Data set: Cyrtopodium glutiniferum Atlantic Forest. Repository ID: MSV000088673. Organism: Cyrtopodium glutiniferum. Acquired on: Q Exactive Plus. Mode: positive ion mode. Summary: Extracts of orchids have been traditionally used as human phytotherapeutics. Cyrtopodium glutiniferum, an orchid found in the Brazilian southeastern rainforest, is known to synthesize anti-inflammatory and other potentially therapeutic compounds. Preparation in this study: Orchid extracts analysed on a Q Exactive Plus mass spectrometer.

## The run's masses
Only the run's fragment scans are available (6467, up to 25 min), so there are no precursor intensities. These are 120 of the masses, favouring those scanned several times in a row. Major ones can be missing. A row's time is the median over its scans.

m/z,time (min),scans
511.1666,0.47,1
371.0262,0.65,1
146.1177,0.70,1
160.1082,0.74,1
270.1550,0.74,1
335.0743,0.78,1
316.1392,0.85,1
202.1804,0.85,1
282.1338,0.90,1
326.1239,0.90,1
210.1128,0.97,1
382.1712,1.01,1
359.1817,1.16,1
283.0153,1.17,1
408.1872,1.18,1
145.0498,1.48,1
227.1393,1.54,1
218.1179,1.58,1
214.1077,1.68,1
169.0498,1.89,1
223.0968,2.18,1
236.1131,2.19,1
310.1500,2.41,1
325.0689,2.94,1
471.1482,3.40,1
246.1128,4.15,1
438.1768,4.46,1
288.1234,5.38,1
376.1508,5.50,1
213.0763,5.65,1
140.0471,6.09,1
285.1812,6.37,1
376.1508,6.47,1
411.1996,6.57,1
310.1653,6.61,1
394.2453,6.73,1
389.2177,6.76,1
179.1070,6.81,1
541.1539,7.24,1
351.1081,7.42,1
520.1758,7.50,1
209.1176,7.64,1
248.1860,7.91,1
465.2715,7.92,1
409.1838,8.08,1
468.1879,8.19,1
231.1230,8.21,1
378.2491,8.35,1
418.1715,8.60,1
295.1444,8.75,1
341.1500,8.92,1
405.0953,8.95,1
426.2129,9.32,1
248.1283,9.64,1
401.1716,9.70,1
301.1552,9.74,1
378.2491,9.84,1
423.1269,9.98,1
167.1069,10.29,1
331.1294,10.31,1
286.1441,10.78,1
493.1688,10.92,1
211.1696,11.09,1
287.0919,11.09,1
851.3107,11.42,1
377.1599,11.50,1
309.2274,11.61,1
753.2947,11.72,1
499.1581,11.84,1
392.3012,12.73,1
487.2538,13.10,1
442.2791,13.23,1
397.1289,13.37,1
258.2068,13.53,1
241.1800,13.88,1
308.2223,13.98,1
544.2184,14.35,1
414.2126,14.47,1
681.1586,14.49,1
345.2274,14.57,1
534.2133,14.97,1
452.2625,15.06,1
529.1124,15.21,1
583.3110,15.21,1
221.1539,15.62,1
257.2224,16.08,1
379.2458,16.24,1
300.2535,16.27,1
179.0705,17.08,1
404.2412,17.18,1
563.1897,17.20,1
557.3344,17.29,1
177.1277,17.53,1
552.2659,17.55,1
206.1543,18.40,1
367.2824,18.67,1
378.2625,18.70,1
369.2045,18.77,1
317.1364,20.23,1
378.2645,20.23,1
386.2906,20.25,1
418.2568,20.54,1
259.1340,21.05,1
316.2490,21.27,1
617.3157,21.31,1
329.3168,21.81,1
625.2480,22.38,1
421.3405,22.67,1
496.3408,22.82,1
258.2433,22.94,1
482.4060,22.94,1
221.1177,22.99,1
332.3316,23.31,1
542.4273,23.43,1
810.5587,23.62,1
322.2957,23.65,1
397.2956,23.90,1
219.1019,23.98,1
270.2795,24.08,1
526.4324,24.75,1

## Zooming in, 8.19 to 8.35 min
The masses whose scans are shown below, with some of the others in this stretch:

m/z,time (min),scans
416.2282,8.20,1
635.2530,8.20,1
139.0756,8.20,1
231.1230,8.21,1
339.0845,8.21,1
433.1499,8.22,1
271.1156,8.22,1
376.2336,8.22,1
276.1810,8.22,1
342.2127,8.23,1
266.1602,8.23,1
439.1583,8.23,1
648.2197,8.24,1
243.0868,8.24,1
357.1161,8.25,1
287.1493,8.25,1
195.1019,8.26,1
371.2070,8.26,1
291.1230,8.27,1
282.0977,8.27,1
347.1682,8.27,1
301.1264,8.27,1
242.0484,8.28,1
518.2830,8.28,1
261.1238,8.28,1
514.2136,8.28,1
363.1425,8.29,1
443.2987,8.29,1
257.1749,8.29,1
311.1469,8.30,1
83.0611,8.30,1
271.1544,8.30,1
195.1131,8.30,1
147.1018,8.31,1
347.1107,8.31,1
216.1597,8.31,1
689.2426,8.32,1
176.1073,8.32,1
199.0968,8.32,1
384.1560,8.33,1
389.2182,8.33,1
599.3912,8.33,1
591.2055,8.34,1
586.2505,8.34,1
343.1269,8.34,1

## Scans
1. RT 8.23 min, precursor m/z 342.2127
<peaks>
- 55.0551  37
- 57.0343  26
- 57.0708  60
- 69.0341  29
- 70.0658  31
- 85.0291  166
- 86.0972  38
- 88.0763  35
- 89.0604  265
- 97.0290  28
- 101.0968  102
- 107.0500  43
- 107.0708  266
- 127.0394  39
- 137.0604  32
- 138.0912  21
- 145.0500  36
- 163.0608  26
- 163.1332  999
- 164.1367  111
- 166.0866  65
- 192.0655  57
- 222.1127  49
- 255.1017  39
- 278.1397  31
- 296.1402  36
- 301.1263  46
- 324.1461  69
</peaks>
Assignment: Likely CCCCOCCOCCOC1OC(CO)C(O)C(O)C1O or a close isomer (C14H28O8, [M+NH4]+).

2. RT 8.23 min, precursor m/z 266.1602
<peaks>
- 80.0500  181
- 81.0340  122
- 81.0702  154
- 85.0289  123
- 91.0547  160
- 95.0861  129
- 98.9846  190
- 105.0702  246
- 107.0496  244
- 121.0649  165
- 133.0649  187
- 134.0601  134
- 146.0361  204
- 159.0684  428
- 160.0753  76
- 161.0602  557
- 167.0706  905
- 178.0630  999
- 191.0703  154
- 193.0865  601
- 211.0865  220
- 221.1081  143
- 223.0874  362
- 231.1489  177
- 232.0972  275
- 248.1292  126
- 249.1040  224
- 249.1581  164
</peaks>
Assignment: No formula scored well. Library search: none.

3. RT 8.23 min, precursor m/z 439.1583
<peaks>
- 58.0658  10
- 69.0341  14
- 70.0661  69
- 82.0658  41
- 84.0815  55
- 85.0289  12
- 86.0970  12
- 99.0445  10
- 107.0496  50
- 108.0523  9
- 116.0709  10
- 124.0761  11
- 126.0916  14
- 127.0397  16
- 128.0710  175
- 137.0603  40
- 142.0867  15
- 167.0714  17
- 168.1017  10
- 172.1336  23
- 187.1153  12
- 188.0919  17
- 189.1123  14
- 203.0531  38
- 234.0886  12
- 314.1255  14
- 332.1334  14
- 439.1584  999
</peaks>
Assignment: Low-mass fragments fit 137.0603 C8H9O2+, 128.0710 C6H10NO2+, 107.0496 C7H7O+, 84.0815 C5H10N+, 82.0658 C5H8N+. Commonly read as 84.0815 (lysine or pipecolate immonium), though other structures fit. No formula scored well. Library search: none.

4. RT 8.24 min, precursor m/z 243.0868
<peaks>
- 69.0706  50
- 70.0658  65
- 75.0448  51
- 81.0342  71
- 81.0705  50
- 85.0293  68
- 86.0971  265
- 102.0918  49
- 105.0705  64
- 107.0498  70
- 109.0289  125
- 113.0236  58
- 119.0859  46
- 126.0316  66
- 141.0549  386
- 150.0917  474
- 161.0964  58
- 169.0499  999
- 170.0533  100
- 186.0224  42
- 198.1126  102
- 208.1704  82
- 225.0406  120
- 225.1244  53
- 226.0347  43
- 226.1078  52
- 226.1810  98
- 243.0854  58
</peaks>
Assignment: Low-mass fragments fit 150.0917 C9H12NO+, 141.0549 C7H9O3+, 109.0289 C6H5O2+, 107.0498 C7H7O+, 81.0342 C5H5O+. No formula scored well. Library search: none.

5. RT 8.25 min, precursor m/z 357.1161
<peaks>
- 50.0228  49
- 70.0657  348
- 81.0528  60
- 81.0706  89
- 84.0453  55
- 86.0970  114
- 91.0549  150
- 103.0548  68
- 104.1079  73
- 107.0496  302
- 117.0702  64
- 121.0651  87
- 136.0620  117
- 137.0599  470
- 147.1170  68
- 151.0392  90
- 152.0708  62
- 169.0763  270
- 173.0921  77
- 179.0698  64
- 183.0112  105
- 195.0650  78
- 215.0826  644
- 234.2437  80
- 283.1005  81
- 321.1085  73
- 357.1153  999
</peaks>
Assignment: Low-mass fragments fit 136.0620 C5H6N5+, 107.0496 C7H7O+, 91.0549 C7H7+, 86.0970 C5H12N+, 70.0657 C4H8N+. Commonly read as 136.0620 (protonated adenine), 91.0549 (benzyl or tropylium), 86.0970 (leucine or isoleucine immonium), though other structures fit. No formula scored well. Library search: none.

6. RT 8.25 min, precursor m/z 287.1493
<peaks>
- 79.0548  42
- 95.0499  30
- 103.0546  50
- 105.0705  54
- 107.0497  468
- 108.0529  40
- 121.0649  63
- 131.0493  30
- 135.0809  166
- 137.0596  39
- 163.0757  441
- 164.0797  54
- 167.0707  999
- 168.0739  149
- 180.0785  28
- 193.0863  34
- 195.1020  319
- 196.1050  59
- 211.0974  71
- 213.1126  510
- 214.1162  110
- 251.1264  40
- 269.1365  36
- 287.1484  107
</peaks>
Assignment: C14H23O6+; most likely C14H22O6 as [M+H]+. No structure assigned.
Ranked candidates for C14H22O6 [M+H]+: COc1cc(CCCO)cc(OC)c1OC(CO)CO 0.14; none of these 0.86

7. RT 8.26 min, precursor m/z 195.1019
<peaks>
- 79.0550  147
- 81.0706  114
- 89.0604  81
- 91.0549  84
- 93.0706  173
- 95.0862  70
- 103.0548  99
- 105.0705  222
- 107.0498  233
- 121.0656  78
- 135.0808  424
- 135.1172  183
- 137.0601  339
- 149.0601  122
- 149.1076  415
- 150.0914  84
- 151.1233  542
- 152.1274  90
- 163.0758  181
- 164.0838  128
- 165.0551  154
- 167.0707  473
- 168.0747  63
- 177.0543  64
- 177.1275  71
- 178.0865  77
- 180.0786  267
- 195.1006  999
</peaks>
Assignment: Losses from the precursor: C2H4 to 167.0707, CH4O to 163.0758, C2H6O to 149.0601, C2H4O2 to 135.0808. Low-mass fragments fit 149.1076 C9H13N2+, 135.1172 C10H15+, 135.0808 C9H11O+, 107.0498 C7H7O+, 105.0705 C8H9+. No formula scored well. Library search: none.

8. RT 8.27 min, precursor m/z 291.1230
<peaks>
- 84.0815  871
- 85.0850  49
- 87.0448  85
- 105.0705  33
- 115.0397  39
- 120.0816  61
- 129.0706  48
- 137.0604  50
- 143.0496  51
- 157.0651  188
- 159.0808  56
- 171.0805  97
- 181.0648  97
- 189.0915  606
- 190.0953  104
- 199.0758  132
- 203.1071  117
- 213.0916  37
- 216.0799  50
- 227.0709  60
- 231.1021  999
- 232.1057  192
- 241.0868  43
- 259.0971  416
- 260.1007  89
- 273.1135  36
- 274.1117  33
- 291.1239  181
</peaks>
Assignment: Losses from the precursor: CH4O to 259.0971, C2H4O2 to 231.1021. Low-mass fragments fit 159.0808 C11H11O+, 157.0651 C11H9O+, 120.0816 C8H10N+, 87.0448 C4H7O2+, 84.0815 C5H10N+. Commonly read as 84.0815 (lysine or pipecolate immonium), though other structures fit. No formula scored well. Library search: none.

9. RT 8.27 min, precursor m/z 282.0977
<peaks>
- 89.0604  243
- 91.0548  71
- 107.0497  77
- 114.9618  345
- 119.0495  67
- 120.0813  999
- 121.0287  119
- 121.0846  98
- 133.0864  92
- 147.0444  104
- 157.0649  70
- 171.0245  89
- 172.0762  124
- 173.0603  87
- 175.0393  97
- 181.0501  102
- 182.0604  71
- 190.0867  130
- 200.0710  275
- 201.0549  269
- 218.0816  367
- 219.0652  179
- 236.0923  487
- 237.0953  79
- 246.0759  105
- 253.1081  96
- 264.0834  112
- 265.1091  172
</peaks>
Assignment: Losses from the precursor: CH2O2 to 236.0923, CH2O2 + H2O to 218.0816. Likely 2-[(1-carboxy-2-phenylethyl)amino]butanedioic acid, O=C(O)CC(NC(Cc1ccccc1)C(=O)O)C(=O)O or a close isomer (C13H15NO6, [M+H]+). Class: Carboxylic acids and derivatives.

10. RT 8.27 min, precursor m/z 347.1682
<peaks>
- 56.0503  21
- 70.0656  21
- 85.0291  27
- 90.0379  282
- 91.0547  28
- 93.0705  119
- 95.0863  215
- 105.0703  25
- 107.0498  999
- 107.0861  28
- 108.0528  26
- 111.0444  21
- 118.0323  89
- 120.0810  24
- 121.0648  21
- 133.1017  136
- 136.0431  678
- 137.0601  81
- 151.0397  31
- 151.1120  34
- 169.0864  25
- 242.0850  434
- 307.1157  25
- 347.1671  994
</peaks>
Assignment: Appears at about the same time as scan 1, and the two masses fit one molecule, C14H28O8, as [M+NH4]+ there and [M+Na]+ here. Going by this scan only: Low-mass fragments fit 133.1017 C10H13+, 107.0498 C7H7O+, 95.0863 C7H11+, 93.0705 C7H9+. No formula scored well. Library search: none.

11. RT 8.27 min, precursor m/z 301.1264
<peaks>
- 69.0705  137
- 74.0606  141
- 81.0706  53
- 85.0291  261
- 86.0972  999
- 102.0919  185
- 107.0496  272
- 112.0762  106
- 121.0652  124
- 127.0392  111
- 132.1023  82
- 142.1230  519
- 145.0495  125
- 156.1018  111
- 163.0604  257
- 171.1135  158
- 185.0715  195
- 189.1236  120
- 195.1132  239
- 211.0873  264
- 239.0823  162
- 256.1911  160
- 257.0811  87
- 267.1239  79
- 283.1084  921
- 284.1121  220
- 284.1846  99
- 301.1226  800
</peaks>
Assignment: Low-mass fragments fit 142.1230 C8H16NO+, 107.0496 C7H7O+, 102.0919 C5H12NO+, 86.0972 C5H12N+, 85.0291 C4H5O2+. Commonly read as 86.0972 (leucine or isoleucine immonium), though other structures fit. No formula scored well. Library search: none.

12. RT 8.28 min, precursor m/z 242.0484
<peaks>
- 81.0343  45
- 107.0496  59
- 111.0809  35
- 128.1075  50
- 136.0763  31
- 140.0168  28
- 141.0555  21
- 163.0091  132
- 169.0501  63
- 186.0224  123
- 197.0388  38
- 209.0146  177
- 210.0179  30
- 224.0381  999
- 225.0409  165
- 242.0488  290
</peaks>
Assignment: Level 4: C10H11NO4S | [M+H]+.

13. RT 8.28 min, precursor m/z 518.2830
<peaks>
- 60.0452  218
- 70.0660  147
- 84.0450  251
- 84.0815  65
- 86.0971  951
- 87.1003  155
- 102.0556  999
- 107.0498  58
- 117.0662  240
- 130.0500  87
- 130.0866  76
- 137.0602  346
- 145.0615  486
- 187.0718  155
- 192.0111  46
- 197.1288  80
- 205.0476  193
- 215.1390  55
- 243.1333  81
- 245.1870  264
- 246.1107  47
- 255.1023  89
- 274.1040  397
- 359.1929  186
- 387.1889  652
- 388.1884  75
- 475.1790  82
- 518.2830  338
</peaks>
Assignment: C22H40N5O9+; most likely C22H39N5O9 as [M+H]+. No structure assigned.

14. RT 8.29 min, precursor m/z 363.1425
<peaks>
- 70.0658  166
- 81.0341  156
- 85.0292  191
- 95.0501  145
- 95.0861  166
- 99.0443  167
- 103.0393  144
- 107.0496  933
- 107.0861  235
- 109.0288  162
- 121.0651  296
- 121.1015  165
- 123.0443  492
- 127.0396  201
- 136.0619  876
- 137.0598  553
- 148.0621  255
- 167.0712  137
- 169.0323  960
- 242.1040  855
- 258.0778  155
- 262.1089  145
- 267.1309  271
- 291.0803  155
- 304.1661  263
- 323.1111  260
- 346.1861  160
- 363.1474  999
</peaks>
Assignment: Appears at about the same time as scan 1, and together they fit one molecule, C14H28O8, as [M+NH4]+ there and [M+K]+ here. Going by this scan only: Low-mass fragments fit 148.0621 C6H6N5+, 123.0443 C7H7O2+, 121.0651 C8H9O+, 107.0861 C8H11+, 107.0496 C7H7O+. No formula scored well. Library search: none.

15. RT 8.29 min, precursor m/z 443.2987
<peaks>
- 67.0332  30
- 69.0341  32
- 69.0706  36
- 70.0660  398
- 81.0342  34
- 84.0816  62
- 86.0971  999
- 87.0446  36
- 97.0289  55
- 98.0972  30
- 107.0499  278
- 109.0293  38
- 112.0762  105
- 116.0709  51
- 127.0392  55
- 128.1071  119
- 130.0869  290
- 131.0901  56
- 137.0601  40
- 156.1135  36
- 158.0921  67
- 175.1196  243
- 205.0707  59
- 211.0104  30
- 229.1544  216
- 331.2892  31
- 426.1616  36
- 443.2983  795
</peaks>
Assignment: C20H39N6O5+; most likely C20H38N6O5 as [M+H]+. No structure assigned. This scan alone may not settle the call.

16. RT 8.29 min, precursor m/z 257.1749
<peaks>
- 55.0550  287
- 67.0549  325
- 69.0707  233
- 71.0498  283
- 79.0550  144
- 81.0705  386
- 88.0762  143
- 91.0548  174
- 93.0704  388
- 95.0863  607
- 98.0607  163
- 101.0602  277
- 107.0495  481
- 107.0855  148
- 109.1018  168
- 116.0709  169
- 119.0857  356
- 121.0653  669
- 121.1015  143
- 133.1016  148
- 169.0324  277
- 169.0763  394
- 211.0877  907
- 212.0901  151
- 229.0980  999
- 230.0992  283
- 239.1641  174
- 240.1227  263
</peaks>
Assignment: Losses from the precursor: H2O to 239.1641. C14H25O4+; most likely C14H24O4 as [M+H]+. No structure assigned.

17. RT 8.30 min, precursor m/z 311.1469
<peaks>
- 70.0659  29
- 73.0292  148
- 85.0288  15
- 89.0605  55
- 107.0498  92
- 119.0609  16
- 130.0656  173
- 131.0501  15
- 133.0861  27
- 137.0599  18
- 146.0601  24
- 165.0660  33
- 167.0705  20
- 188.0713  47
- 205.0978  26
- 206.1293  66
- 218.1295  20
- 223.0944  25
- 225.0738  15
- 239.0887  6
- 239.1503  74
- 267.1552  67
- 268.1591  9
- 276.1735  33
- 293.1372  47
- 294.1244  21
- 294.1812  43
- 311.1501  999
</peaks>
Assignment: Losses from the precursor: H2O to 293.1372. Low-mass fragments fit 130.0656 C9H8N+, 107.0498 C7H7O+, 89.0605 C4H9O2+, 73.0292 C3H5O2+, 70.0659 C4H8N+. Commonly read as 130.0656 (indole methylene), 89.0605 (polyethylene glycol unit), 70.0659 (proline immonium), though other structures fit. Tentative formulas, best first: C12H19N6O4+ 0.82. The first would be C12H18N6O4 as [M+H]+. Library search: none.

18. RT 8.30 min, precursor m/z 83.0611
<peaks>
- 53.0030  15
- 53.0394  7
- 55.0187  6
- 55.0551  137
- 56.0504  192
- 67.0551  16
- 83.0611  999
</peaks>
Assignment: Losses from the precursor: HCN to 56.0504. Ion formula probably C4H7N2+.
Ranked candidates for C4H6N2 [M+H]+: Fomepizole, Cc1cn[nH]c1 0.09; 4-methylimidazole, Cc1cnc[nH]1 0.07; 1-Methylimidazole, Cn1ccnc1 0.05; 2-Methylimidazole, Cc1ncc[nH]1 0.04; none of these 0.75

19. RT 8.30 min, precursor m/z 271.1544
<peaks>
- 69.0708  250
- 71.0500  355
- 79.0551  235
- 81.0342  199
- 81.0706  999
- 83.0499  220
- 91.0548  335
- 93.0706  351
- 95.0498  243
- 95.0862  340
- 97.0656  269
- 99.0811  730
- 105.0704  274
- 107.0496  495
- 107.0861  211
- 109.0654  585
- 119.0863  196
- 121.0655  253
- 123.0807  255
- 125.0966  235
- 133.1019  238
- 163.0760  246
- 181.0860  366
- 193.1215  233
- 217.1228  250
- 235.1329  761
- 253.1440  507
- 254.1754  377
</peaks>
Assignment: Losses from the precursor: H2O to 253.1440, 2 H2O to 235.1329, 3 H2O to 217.1228, C6H10O4 to 125.0966. C14H23O5+; most likely C14H22O5 as [M+H]+. No structure assigned.

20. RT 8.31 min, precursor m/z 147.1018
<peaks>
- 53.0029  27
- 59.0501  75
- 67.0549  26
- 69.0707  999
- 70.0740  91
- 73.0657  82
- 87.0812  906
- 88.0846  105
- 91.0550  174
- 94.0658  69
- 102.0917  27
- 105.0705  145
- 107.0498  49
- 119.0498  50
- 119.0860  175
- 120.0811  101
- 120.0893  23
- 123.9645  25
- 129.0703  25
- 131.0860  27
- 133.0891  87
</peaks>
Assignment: Losses from the precursor: C2H4O2 to 87.0812. Low-mass fragments fit 87.0812 C5H11O+. No formula scored well. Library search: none.

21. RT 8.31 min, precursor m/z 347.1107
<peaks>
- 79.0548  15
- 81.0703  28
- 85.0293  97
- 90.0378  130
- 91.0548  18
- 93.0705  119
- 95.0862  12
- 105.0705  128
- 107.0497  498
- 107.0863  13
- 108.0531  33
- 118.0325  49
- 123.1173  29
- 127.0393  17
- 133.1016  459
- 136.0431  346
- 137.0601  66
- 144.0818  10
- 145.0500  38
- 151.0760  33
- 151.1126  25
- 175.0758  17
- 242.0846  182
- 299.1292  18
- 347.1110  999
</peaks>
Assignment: Low-mass fragments fit 133.1016 C10H13+, 107.0497 C7H7O+, 105.0705 C8H9+, 93.0705 C7H9+, 85.0293 C4H5O2+. No formula scored well. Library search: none.

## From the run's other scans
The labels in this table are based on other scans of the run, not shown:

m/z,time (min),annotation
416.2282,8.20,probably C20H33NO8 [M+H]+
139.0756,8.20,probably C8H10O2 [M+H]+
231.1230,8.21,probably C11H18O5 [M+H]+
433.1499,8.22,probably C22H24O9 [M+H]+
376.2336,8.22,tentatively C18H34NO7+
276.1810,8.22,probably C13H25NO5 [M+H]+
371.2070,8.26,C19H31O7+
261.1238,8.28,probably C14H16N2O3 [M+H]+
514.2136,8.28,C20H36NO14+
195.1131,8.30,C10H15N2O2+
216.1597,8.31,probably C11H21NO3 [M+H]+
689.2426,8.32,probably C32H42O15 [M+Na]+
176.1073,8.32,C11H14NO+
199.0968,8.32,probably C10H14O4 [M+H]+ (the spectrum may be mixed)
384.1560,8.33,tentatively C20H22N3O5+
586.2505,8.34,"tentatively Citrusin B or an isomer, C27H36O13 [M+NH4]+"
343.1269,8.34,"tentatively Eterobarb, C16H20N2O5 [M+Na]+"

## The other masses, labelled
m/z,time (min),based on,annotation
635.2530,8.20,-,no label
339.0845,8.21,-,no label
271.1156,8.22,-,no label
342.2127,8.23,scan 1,"likely CCCCOCCOCCOC1OC(CO)C(O)C(O)C1O or an isomer, C14H28O8 [M+NH4]+, usually a lab contaminant"
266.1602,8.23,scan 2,no label
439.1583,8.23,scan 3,no label
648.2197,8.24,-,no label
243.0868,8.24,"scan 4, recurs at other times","no label (perhaps background, or a peak's tail)"
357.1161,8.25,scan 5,no label
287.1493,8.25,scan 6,probably C14H22O6 [M+H]+
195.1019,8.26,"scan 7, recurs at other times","no label (perhaps background, or a peak's tail)"
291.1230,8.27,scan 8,no label
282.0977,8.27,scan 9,"likely 2-[(1-carboxy-2-phenylethyl)amino]butanedioic acid or an isomer, C13H15NO6 [M+H]+"
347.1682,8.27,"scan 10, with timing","probably [M+Na]+ of the molecule that gives 342.2127 (likely CCCCOCCOCCOC1OC(CO)C(O)C(O)C1O or an isomer), usually a lab contaminant"
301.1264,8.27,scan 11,no label
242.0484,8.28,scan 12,probably C10H11NO4S [M+H]+
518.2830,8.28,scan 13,probably C22H39N5O9 [M+H]+
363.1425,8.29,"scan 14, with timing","probably [M+K]+ of the molecule that gives 342.2127 (likely CCCCOCCOCCOC1OC(CO)C(O)C(O)C1O or an isomer), usually a lab contaminant"
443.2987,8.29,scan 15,probably C20H38N6O5 [M+H]+
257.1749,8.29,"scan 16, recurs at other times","probably C14H24O4 [M+H]+ (perhaps background, or a peak's tail)"
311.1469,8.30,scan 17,no label
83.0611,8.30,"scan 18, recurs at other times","tentatively C4H7N2+ (perhaps background, or a peak's tail)"
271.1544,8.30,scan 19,probably C14H22O5 [M+H]+
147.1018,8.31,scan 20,no label
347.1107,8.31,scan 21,no label
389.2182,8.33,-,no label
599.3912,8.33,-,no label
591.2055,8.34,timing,probably [M+Na]+ of the molecule that gives 586.2505 (tentatively Citrusin B or an isomer)

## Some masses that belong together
- At 8.23 min, 3 masses probably come from one molecule, likely CCCCOCCOCCOC1OC(CO)C(O)C(O)C1O or an isomer (C14H28O8), usually a lab contaminant: 342.2127 [M+NH4]+, 347.1682 [M+Na]+ and 363.1425 [M+K]+.
- At 8.34 min, 2 masses probably come from one molecule, tentatively Citrusin B or an isomer (C27H36O13): 586.2505 [M+NH4]+ and 591.2055 [M+Na]+.